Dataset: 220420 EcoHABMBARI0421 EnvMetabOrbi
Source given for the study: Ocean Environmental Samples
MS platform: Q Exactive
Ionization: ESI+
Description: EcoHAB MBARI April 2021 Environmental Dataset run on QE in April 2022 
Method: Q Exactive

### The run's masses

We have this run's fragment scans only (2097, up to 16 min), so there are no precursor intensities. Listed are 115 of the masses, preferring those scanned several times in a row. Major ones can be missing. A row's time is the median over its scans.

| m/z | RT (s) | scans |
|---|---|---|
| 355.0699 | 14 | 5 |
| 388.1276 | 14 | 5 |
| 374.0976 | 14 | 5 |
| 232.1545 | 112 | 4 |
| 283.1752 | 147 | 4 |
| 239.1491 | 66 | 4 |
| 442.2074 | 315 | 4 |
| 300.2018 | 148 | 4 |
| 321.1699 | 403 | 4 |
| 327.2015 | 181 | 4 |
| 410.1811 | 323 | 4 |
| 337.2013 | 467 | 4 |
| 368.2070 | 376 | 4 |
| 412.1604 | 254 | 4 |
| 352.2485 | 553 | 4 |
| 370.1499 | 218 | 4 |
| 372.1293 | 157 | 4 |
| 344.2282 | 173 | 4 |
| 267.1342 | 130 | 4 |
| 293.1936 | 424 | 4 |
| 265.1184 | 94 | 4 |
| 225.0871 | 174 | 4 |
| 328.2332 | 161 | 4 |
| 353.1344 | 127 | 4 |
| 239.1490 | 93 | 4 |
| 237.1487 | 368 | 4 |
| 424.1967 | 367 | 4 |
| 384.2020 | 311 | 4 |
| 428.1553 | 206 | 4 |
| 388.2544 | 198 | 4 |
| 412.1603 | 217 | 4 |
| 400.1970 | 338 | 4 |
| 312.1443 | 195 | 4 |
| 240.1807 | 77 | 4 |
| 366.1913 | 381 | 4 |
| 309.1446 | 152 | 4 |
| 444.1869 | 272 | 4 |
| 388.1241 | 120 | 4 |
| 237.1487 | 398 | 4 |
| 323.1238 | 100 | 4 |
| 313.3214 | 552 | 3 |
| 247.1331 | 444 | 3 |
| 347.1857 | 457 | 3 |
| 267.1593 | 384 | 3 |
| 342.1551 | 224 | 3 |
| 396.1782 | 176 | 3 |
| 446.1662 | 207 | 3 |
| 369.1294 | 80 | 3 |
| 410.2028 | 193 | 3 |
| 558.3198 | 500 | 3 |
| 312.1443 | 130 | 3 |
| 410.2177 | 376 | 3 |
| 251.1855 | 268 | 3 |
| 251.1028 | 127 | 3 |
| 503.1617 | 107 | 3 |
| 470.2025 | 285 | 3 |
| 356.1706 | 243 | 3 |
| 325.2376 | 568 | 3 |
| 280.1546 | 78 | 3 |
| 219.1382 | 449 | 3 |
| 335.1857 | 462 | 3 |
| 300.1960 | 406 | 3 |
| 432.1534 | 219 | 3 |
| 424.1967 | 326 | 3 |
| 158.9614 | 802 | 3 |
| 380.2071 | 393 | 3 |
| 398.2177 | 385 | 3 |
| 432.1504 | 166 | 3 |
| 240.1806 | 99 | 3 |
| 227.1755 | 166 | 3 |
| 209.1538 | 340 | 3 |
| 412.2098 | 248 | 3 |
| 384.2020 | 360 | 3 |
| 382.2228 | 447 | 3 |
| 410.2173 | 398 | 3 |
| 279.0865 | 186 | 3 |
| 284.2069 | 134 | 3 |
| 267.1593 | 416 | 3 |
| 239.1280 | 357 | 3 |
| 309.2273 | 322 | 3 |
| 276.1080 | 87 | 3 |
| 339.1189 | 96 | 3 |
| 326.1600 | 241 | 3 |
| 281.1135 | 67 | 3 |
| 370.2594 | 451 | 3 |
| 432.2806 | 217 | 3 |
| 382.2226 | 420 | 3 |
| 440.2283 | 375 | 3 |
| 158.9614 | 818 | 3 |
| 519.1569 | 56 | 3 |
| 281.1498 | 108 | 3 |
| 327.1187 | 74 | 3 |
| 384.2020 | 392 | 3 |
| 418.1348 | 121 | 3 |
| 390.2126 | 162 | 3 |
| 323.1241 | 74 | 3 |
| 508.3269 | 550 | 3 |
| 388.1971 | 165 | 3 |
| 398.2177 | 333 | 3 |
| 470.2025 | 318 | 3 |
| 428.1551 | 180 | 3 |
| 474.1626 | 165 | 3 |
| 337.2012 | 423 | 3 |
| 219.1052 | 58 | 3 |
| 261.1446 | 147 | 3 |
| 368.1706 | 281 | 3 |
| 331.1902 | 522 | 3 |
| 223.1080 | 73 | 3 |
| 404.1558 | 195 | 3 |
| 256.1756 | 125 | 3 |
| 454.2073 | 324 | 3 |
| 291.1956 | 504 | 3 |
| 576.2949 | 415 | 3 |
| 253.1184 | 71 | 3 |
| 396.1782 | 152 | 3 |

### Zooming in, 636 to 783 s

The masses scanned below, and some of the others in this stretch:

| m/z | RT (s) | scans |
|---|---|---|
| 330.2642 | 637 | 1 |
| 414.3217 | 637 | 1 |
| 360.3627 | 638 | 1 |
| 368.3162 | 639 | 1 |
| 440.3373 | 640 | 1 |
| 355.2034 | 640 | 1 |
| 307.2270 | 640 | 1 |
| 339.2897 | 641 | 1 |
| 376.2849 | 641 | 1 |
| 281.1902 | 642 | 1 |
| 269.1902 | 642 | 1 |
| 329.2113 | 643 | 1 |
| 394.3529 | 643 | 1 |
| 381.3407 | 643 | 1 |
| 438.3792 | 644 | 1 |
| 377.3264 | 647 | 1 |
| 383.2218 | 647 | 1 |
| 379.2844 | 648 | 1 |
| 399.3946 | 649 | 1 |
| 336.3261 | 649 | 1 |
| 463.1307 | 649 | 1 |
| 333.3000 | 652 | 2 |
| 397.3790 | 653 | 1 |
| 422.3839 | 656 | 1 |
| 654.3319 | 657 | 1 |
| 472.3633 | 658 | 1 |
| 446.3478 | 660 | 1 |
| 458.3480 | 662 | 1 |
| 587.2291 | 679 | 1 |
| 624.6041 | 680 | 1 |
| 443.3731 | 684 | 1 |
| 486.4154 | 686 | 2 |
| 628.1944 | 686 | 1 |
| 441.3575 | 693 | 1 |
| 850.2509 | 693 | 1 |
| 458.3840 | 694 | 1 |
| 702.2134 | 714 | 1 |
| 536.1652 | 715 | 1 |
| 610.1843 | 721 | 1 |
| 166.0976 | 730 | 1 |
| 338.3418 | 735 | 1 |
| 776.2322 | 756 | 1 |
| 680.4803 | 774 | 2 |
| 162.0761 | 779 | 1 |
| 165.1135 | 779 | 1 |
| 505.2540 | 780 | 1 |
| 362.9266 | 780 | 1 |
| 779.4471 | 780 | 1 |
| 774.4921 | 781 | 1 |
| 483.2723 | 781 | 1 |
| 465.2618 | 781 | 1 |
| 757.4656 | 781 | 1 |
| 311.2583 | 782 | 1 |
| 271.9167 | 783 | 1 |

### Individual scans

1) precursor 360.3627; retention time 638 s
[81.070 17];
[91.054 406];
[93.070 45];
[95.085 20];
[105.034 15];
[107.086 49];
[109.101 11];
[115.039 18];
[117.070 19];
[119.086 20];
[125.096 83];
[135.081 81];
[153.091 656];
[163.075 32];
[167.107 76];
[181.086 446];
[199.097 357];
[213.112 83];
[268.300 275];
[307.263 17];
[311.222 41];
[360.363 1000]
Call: Composition C25H46N+; not identified further.

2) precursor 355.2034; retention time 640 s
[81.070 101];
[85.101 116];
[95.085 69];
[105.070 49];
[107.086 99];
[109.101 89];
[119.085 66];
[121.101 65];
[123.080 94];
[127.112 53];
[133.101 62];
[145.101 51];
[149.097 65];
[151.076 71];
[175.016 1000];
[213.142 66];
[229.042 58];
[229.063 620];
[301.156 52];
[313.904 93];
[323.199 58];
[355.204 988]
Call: C19H32O4P+; most likely C19H31O4P as [M+H]+. No structure assigned. Class: Organic phosphoric acids and derivatives.
Peak assignments:
81.070 = C6H9+
85.101 = C6H13+
95.085 = C7H11+
105.070 = C8H9+
107.086 = C8H11+
109.101 = C8H13+
119.085 = C9H11+
121.101 = C9H13+
123.080 = C8H11O+
127.112 = C8H15O+
133.101 = C10H13+
145.101 = C11H13+
149.097 = C10H13O+
175.016 = C6H8O4P+
229.063 = C10H14O4P+
301.156 = C15H26O4P+ loss of C4H6
355.204 = precursor

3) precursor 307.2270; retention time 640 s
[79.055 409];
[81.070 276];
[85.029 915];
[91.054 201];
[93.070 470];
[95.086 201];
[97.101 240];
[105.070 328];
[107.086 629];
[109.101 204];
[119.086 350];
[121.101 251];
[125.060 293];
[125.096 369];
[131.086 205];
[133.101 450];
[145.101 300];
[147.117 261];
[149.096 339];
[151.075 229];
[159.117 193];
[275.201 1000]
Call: Composition C19H31O3+; not identified further.
Peak assignments:
79.055 = C6H7+
81.070 = C6H9+
85.029 = C4H5O2+
91.054 = C7H7+
93.070 = C7H9+
95.086 = C7H11+
97.101 = C7H13+
105.070 = C8H9+
107.086 = C8H11+
109.101 = C8H13+
119.086 = C9H11+
121.101 = C9H13+
125.060 = C7H9O2+
125.096 = C8H13O+
131.086 = C10H11+
133.101 = C10H13+
145.101 = C11H13+
147.117 = C11H15+
149.096 = C10H13O+
151.075 = C9H11O2+
159.117 = C12H15+
275.201 = C18H27O2+ loss of CH4O

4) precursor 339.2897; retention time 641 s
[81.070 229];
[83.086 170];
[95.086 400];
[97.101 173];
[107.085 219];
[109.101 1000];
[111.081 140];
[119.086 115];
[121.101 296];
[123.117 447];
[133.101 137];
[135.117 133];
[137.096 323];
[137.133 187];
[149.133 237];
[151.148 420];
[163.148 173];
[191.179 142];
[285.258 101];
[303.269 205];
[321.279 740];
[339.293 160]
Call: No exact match. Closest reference: FA 20:2 ([M+H]+ 309.2788), shifted by +30.0106 (+CH2O). So [M+H]+ of C21H38O3. The link is tentative.
Peak assignments:
81.070 = C6H9+
83.086 = C6H11+
95.086 = C7H11+
97.101 = C7H13+
107.085 = C8H11+
109.101 = C8H13+
111.081 = C7H11O+
119.086 = C9H11+
121.101 = C9H13+
123.117 = C9H15+
133.101 = C10H13+
135.117 = C10H15+
137.096 = C9H13O+
137.133 = C10H17+
149.133 = C11H17+
151.148 = C11H19+
163.148 = C12H19+
191.179 = C14H23+
303.269 = C21H35O+ loss of 2 H2O
321.279 = C21H37O2+ loss of H2O
339.293 = precursor

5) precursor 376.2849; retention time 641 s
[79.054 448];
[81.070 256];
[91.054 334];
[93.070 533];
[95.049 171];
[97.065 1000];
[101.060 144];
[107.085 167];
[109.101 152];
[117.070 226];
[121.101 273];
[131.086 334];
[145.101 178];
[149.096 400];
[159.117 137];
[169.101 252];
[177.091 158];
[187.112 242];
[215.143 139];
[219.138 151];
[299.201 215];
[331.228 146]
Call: Composition C23H38NO3+; not identified further.
Peak assignments:
79.054 = C6H7+
81.070 = C6H9+
91.054 = C7H7+
93.070 = C7H9+
95.049 = C6H7O+
97.065 = C6H9O+
101.060 = C5H9O2+
107.085 = C8H11+
109.101 = C8H13+
117.070 = C9H9+
121.101 = C9H13+
131.086 = C10H11+
145.101 = C11H13+
149.096 = C10H13O+
159.117 = C12H15+
169.101 = C13H13+
177.091 = C11H13O2+
187.112 = C13H15O+
215.143 = C15H19O+
219.138 = C14H19O2+
299.201 = C20H27O2+
331.228 = C21H31O3+ loss of C2H7N

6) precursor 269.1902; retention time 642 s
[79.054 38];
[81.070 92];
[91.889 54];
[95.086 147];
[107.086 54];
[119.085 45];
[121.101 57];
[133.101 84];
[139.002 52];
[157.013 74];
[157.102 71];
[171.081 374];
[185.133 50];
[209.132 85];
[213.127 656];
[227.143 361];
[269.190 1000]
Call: Composition C19H25O+; not identified further.
Peak assignments:
79.054 = C6H7+
81.070 = C6H9+
95.086 = C7H11+
107.086 = C8H11+
119.085 = C9H11+
121.101 = C9H13+
133.101 = C10H13+
157.102 = C12H13+
171.081 = C12H11O+ loss of C7H14
185.133 = C14H17+ loss of C5H8O
209.132 = C16H17+ loss of C3H8O
213.127 = C15H17O+ loss of C4H8
227.143 = C16H19O+ loss of C3H6
269.190 = precursor

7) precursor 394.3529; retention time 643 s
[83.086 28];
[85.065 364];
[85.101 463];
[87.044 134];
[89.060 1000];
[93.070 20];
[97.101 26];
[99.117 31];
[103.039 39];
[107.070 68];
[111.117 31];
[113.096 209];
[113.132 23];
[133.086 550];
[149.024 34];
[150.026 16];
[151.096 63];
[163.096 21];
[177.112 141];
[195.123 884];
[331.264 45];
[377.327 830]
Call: C21H48NO5+; most likely C21H44O5 as [M+NH4]+. No structure assigned. Class: Organooxygen compounds.
Peak assignments:
85.065 = C5H9O+
85.101 = C6H13+
87.044 = C4H7O2+
107.070 = C4H11O3+
113.096 = C7H13O+
151.096 = C6H15O4+
195.123 = C8H19O5+
377.327 = C21H45O5+ loss of NH3
Structure candidates for C21H44O5 [M+NH4]+, most likely first:
2-[2-[2-(2-tridecoxyethoxy)ethoxy]ethoxy]ethanol, CCCCCCCCCCCCCOCCOCCOCCOCCO (39%)
2-[2-[2-[2-(11-methyldodecoxy)ethoxy]ethoxy]ethoxy]ethanol, CC(C)CCCCCCCCCCOCCOCCOCCOCCO (11%)
CCCCCCCCCC(C)CCOCCOCCOCCOCCO (in silico) (3%)
none of these (47%)

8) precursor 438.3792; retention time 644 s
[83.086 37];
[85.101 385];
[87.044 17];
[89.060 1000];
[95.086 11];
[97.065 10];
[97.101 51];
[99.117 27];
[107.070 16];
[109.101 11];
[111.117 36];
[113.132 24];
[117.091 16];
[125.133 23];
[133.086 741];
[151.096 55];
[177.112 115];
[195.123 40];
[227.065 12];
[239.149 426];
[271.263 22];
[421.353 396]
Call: C23H52NO6+; most likely C23H48O6 as [M+NH4]+. No structure assigned.
Peak assignments:
85.101 = C6H13+
97.101 = C7H13+
151.096 = C6H15O4+
239.149 = C10H23O6+
421.353 = C23H49O6+ loss of NH3

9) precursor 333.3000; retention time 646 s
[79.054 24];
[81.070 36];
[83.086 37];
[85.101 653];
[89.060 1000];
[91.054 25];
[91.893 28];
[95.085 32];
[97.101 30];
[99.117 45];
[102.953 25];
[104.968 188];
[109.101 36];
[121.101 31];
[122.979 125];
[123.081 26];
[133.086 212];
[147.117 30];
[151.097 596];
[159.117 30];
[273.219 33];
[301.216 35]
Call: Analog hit: Triethylene Glycol Monododecyl Ether | CCCCCCCCCCCCOCCOCCOCCO | [M+H]+ | delta +14.0157 | +CH2. That gives C19H40O4 ([M+H]+). The link is tentative.
Peak assignments:
85.101 = C6H13+
97.101 = C7H13+
99.117 = C7H15+
151.097 = C6H15O4+

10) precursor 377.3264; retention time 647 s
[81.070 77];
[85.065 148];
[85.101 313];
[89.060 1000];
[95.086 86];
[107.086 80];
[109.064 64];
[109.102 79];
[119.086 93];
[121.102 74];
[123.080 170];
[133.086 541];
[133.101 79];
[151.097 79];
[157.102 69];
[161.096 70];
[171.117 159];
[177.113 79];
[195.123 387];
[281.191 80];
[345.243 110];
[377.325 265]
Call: Appears at about the same time as scan 7, and the two masses fit one molecule, C21H44O5, as [M+NH4]+ there and [M+H]+ here. [M+H]+ of C21H44O5; a weak lead is 2-[2-[2-(2-tridecoxyethoxy)ethoxy]ethoxy]ethanol, CCCCCCCCCCCCCOCCOCCOCCOCCO or something close to it. Class: Organooxygen compounds.
Peak assignments:
81.070 = C6H9+
85.065 = C5H9O+
85.101 = C6H13+
95.086 = C7H11+
107.086 = C8H11+
109.064 = C7H9O+
109.102 = C8H13+
119.086 = C9H11+
121.102 = C9H13+
123.080 = C8H11O+
133.101 = C10H13+
151.097 = C6H15O4+
195.123 = C8H19O5+
377.325 = precursor

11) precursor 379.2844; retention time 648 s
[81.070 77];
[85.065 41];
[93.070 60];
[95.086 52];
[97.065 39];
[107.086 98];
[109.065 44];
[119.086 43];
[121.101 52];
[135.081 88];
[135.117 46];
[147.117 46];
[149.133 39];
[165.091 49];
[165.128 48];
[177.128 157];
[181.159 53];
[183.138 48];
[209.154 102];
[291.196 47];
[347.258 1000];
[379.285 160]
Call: Composition C23H39O4+; not identified further.
Peak assignments:
81.070 = C6H9+
85.065 = C5H9O+
93.070 = C7H9+
95.086 = C7H11+
107.086 = C8H11+
109.065 = C7H9O+
119.086 = C9H11+
121.101 = C9H13+
135.081 = C9H11O+
135.117 = C10H15+
147.117 = C11H15+
165.091 = C10H13O2+
165.128 = C11H17O+
177.128 = C12H17O+
181.159 = C12H21O+
183.138 = C11H19O2+
209.154 = C13H21O2+
291.196 = C18H27O3+ loss of C5H12O
347.258 = C22H35O3+ loss of CH4O
379.285 = precursor

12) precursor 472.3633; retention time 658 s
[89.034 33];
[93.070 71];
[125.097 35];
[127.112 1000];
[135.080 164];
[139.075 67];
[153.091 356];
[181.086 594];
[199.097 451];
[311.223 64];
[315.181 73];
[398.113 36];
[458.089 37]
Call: Best ion formula, uncertain: C26H50NO6+.
Peak assignments:
93.070 = C7H9+
127.112 = C8H15O+
135.080 = C9H11O+
139.075 = C8H11O2+
153.091 = C9H13O2+
181.086 = C10H13O3+
199.097 = C10H15O4+
311.223 = C18H31O4+
315.181 = C16H27O6+

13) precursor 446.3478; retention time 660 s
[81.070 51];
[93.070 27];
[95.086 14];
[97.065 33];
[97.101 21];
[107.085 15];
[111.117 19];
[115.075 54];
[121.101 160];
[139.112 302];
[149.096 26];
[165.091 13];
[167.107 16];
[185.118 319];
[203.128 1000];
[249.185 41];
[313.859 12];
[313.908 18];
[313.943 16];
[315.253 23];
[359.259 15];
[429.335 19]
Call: C24H48NO6+; most likely C24H44O6 as [M+NH4]+. No structure assigned.
Peak assignments:
81.070 = C6H9+
115.075 = C6H11O2+
121.101 = C9H13+
139.112 = C9H15O+
185.118 = C10H17O3+
203.128 = C10H19O4+

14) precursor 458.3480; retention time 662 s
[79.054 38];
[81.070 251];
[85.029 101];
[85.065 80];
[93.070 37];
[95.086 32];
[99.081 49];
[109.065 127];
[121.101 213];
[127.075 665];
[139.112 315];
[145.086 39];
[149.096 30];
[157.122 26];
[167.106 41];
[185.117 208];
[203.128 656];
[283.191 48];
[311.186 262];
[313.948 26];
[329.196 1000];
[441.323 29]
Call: Composition C25H48NO6+; not identified further.
Peak assignments:
81.070 = C6H9+
85.029 = C4H5O2+
85.065 = C5H9O+
99.081 = C6H11O+
109.065 = C7H9O+
121.101 = C9H13+
127.075 = C7H11O2+
139.112 = C9H15O+
167.106 = C10H15O2+
185.117 = C10H17O3+
203.128 = C10H19O4+
283.191 = C16H27O4+
329.196 = C17H29O6+

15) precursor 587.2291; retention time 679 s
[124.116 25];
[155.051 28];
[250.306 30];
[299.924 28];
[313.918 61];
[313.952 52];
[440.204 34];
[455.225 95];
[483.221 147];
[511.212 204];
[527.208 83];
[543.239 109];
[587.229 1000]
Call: Best ion formula, uncertain: C35H31N4O5+. This scan alone may not settle the call.

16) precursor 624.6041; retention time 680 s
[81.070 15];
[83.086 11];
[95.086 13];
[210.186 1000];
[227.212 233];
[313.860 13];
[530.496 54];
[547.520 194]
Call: Formula candidates: C38H78N3O3+ 0.57. If right, neutral C38H77N3O3, [M+H]+. Under C38H78N3O3+: assigned product ions: 547.520 C35H67N2O2+, 227.212 C13H27N2O+, 210.186 C13H24NO+.

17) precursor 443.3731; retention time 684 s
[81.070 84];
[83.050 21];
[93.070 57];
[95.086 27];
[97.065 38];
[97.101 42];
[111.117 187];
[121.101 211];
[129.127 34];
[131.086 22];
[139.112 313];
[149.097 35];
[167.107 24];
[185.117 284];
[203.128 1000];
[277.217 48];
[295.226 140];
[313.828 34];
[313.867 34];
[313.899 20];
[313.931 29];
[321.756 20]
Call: C26H51O5+; most likely C26H50O5 as [M+H]+. No structure assigned. Class: Fatty Acyls.
Peak assignments:
81.070 = C6H9+
93.070 = C7H9+
97.101 = C7H13+
111.117 = C8H15+
121.101 = C9H13+
139.112 = C9H15O+
185.117 = C10H17O3+
203.128 = C10H19O4+

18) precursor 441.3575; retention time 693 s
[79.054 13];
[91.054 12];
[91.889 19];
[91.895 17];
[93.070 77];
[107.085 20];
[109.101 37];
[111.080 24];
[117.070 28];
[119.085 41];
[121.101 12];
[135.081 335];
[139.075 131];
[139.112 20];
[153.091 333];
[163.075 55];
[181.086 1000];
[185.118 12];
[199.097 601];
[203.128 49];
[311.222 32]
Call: C26H49O5+; most likely C26H48O5 as [M+H]+. No structure assigned.
Peak assignments:
93.070 = C7H9+
119.085 = C9H11+
135.081 = C9H11O+
139.075 = C8H11O2+
153.091 = C9H13O2+
163.075 = C10H11O2+
181.086 = C10H13O3+
199.097 = C10H15O4+
203.128 = C10H19O4+

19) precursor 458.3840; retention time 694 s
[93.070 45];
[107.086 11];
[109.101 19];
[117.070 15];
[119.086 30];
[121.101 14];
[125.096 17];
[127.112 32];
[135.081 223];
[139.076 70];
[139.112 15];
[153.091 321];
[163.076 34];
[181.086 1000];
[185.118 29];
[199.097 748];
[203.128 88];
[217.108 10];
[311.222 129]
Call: Comes out with scan 18, and together they fit one molecule, C26H48O5, as [M+H]+ there and [M+NH4]+ here. The ion is then C26H52NO5+.
Peak assignments:
93.070 = C7H9+
135.081 = C9H11O+
139.076 = C8H11O2+
153.091 = C9H13O2+
181.086 = C10H13O3+
199.097 = C10H15O4+
203.128 = C10H19O4+

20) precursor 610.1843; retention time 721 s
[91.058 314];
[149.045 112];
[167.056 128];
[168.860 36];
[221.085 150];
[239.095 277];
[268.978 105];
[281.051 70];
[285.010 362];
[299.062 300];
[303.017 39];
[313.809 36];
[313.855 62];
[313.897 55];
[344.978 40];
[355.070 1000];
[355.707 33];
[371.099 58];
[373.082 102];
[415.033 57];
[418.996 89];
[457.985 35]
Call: Likely siloxane background ion.

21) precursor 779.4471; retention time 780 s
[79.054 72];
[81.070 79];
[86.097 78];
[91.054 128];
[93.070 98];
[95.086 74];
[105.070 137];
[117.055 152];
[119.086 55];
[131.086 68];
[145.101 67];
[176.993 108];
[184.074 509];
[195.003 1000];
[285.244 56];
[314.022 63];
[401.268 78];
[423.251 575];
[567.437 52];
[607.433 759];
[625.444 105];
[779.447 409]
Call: Fragments with one fitting formula: 145.101 C11H13+, 131.086 C10H11+, 119.086 C9H11+, 117.055 C5H9O3+, 105.070 C8H9+, 95.086 C7H11+, 93.070 C7H9+, 91.054 C7H7+, 86.097 C5H12N+, 81.070 C6H9+, 79.054 C6H7+.

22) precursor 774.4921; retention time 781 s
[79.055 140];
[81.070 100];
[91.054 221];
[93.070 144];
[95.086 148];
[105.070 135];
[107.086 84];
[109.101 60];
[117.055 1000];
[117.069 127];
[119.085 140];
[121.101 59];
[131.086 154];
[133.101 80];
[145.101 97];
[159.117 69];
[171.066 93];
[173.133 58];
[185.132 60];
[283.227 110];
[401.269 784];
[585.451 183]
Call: Fragments with one fitting formula: 173.133 C13H17+, 171.066 C9H7N4+, 159.117 C12H15+, 145.101 C11H13+, 133.101 C10H13+, 131.086 C10H11+, 121.101 C9H13+, 119.085 C9H11+, 117.055 C5H9O3+, 109.101 C8H13+, 107.086 C8H11+, 105.070 C8H9+, 95.086 C7H11+, 93.070 C7H9+, 91.054 C7H7+, 81.070 C6H9+, 79.055 C6H7+.

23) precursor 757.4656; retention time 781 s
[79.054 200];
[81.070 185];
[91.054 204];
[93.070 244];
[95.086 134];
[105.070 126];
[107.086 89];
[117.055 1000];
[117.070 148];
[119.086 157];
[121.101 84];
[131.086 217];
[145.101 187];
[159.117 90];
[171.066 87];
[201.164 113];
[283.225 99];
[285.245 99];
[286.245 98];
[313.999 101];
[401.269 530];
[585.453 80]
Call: Fragments with one fitting formula: 171.066 C8H11O4+, 159.117 C12H15+, 145.101 C11H13+, 131.086 C10H11+, 121.101 C9H13+, 119.086 C9H11+, 117.070 C9H9+, 117.055 C5H9O3+, 107.086 C8H11+, 105.070 C8H9+, 95.086 C7H11+, 93.070 C7H9+, 91.054 C7H7+, 81.070 C6H9+, 79.054 C6H7+.

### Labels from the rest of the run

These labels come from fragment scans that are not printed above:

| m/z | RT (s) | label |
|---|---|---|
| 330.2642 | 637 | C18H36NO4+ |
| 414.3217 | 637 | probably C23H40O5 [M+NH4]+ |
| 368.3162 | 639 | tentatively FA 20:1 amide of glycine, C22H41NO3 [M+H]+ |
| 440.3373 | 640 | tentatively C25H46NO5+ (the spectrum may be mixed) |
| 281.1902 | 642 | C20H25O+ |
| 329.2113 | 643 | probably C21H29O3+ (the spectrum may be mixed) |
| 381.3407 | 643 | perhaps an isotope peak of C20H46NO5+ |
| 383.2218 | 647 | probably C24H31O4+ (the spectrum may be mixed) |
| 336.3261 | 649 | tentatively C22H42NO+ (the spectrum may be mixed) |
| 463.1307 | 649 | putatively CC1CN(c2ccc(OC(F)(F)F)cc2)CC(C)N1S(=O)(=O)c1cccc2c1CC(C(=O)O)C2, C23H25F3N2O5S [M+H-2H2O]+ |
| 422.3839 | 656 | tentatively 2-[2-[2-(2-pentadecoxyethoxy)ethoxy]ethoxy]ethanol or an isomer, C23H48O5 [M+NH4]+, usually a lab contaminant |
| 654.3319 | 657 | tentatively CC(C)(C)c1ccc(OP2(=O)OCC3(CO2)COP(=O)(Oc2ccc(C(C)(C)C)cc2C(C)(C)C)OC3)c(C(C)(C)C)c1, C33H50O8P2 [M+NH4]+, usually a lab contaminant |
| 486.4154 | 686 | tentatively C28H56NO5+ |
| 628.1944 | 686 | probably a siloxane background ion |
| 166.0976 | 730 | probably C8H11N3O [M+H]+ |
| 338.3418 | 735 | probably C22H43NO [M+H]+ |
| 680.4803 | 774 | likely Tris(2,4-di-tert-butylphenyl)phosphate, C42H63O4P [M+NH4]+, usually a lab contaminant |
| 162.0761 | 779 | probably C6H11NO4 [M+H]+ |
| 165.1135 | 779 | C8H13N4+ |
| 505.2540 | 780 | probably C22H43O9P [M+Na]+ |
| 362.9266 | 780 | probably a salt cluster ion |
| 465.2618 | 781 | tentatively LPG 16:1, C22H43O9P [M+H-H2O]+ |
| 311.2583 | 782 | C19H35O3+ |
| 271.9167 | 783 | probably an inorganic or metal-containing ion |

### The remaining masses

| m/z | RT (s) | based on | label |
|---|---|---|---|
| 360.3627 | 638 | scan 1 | probably C25H46N+ |
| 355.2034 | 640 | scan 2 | probably C19H31O4P [M+H]+ |
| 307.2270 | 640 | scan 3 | C19H31O3+ |
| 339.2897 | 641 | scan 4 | probably C21H38O3 [M+H]+ |
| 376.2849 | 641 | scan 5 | C23H38NO3+ |
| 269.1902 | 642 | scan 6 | C19H25O+ |
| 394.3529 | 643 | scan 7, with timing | probably [M+NH4]+ of the molecule that gives 377.3264 (C21H44O5), usually a lab contaminant |
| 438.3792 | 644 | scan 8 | probably C23H48O6 [M+NH4]+ |
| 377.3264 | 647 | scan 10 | tentatively 2-[2-[2-(2-tridecoxyethoxy)ethoxy]ethoxy]ethanol or an isomer, C21H44O5 [M+H]+, usually a lab contaminant |
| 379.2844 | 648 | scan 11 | C23H39O4+ |
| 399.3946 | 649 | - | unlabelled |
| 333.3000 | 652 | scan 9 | probably C19H40O4 [M+H]+ |
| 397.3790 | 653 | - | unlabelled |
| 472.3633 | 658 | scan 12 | tentatively C26H50NO6+ |
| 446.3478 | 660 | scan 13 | probably C24H44O6 [M+NH4]+ |
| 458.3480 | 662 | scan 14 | C25H48NO6+ |
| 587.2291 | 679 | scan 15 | tentatively C35H31N4O5+ |
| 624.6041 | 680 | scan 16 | unlabelled |
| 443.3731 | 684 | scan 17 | probably C26H50O5 [M+H]+ |
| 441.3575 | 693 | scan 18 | probably C26H48O5 [M+H]+ |
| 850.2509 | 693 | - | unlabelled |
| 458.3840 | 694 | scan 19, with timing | probably [M+NH4]+ of the molecule that gives 441.3575 (C26H48O5) |
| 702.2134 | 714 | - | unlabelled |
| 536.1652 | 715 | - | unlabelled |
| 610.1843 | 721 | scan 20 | probably a siloxane background ion |
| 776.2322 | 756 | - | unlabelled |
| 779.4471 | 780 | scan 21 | unlabelled |
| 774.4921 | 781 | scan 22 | unlabelled |
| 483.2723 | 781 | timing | probably [M+H]+ of the molecule that gives 465.2618 (tentatively LPG 16:1) |
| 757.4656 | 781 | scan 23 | unlabelled |

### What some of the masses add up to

- At 647 s, 2 masses probably come from one molecule, tentatively 2-[2-[2-(2-tridecoxyethoxy)ethoxy]ethoxy]ethanol or an isomer (C21H44O5), usually a lab contaminant: 377.3264 [M+H]+ and 394.3529 [M+NH4]+.
- At 693 s, 2 masses probably come from one molecule, C26H48O5: 441.3575 [M+H]+ and 458.3840 [M+NH4]+.
- At 781 s, 2 masses probably come from one molecule, tentatively LPG 16:1 (C22H43O9P): 465.2618 [M+H-H2O]+ and 483.2723 [M+H]+.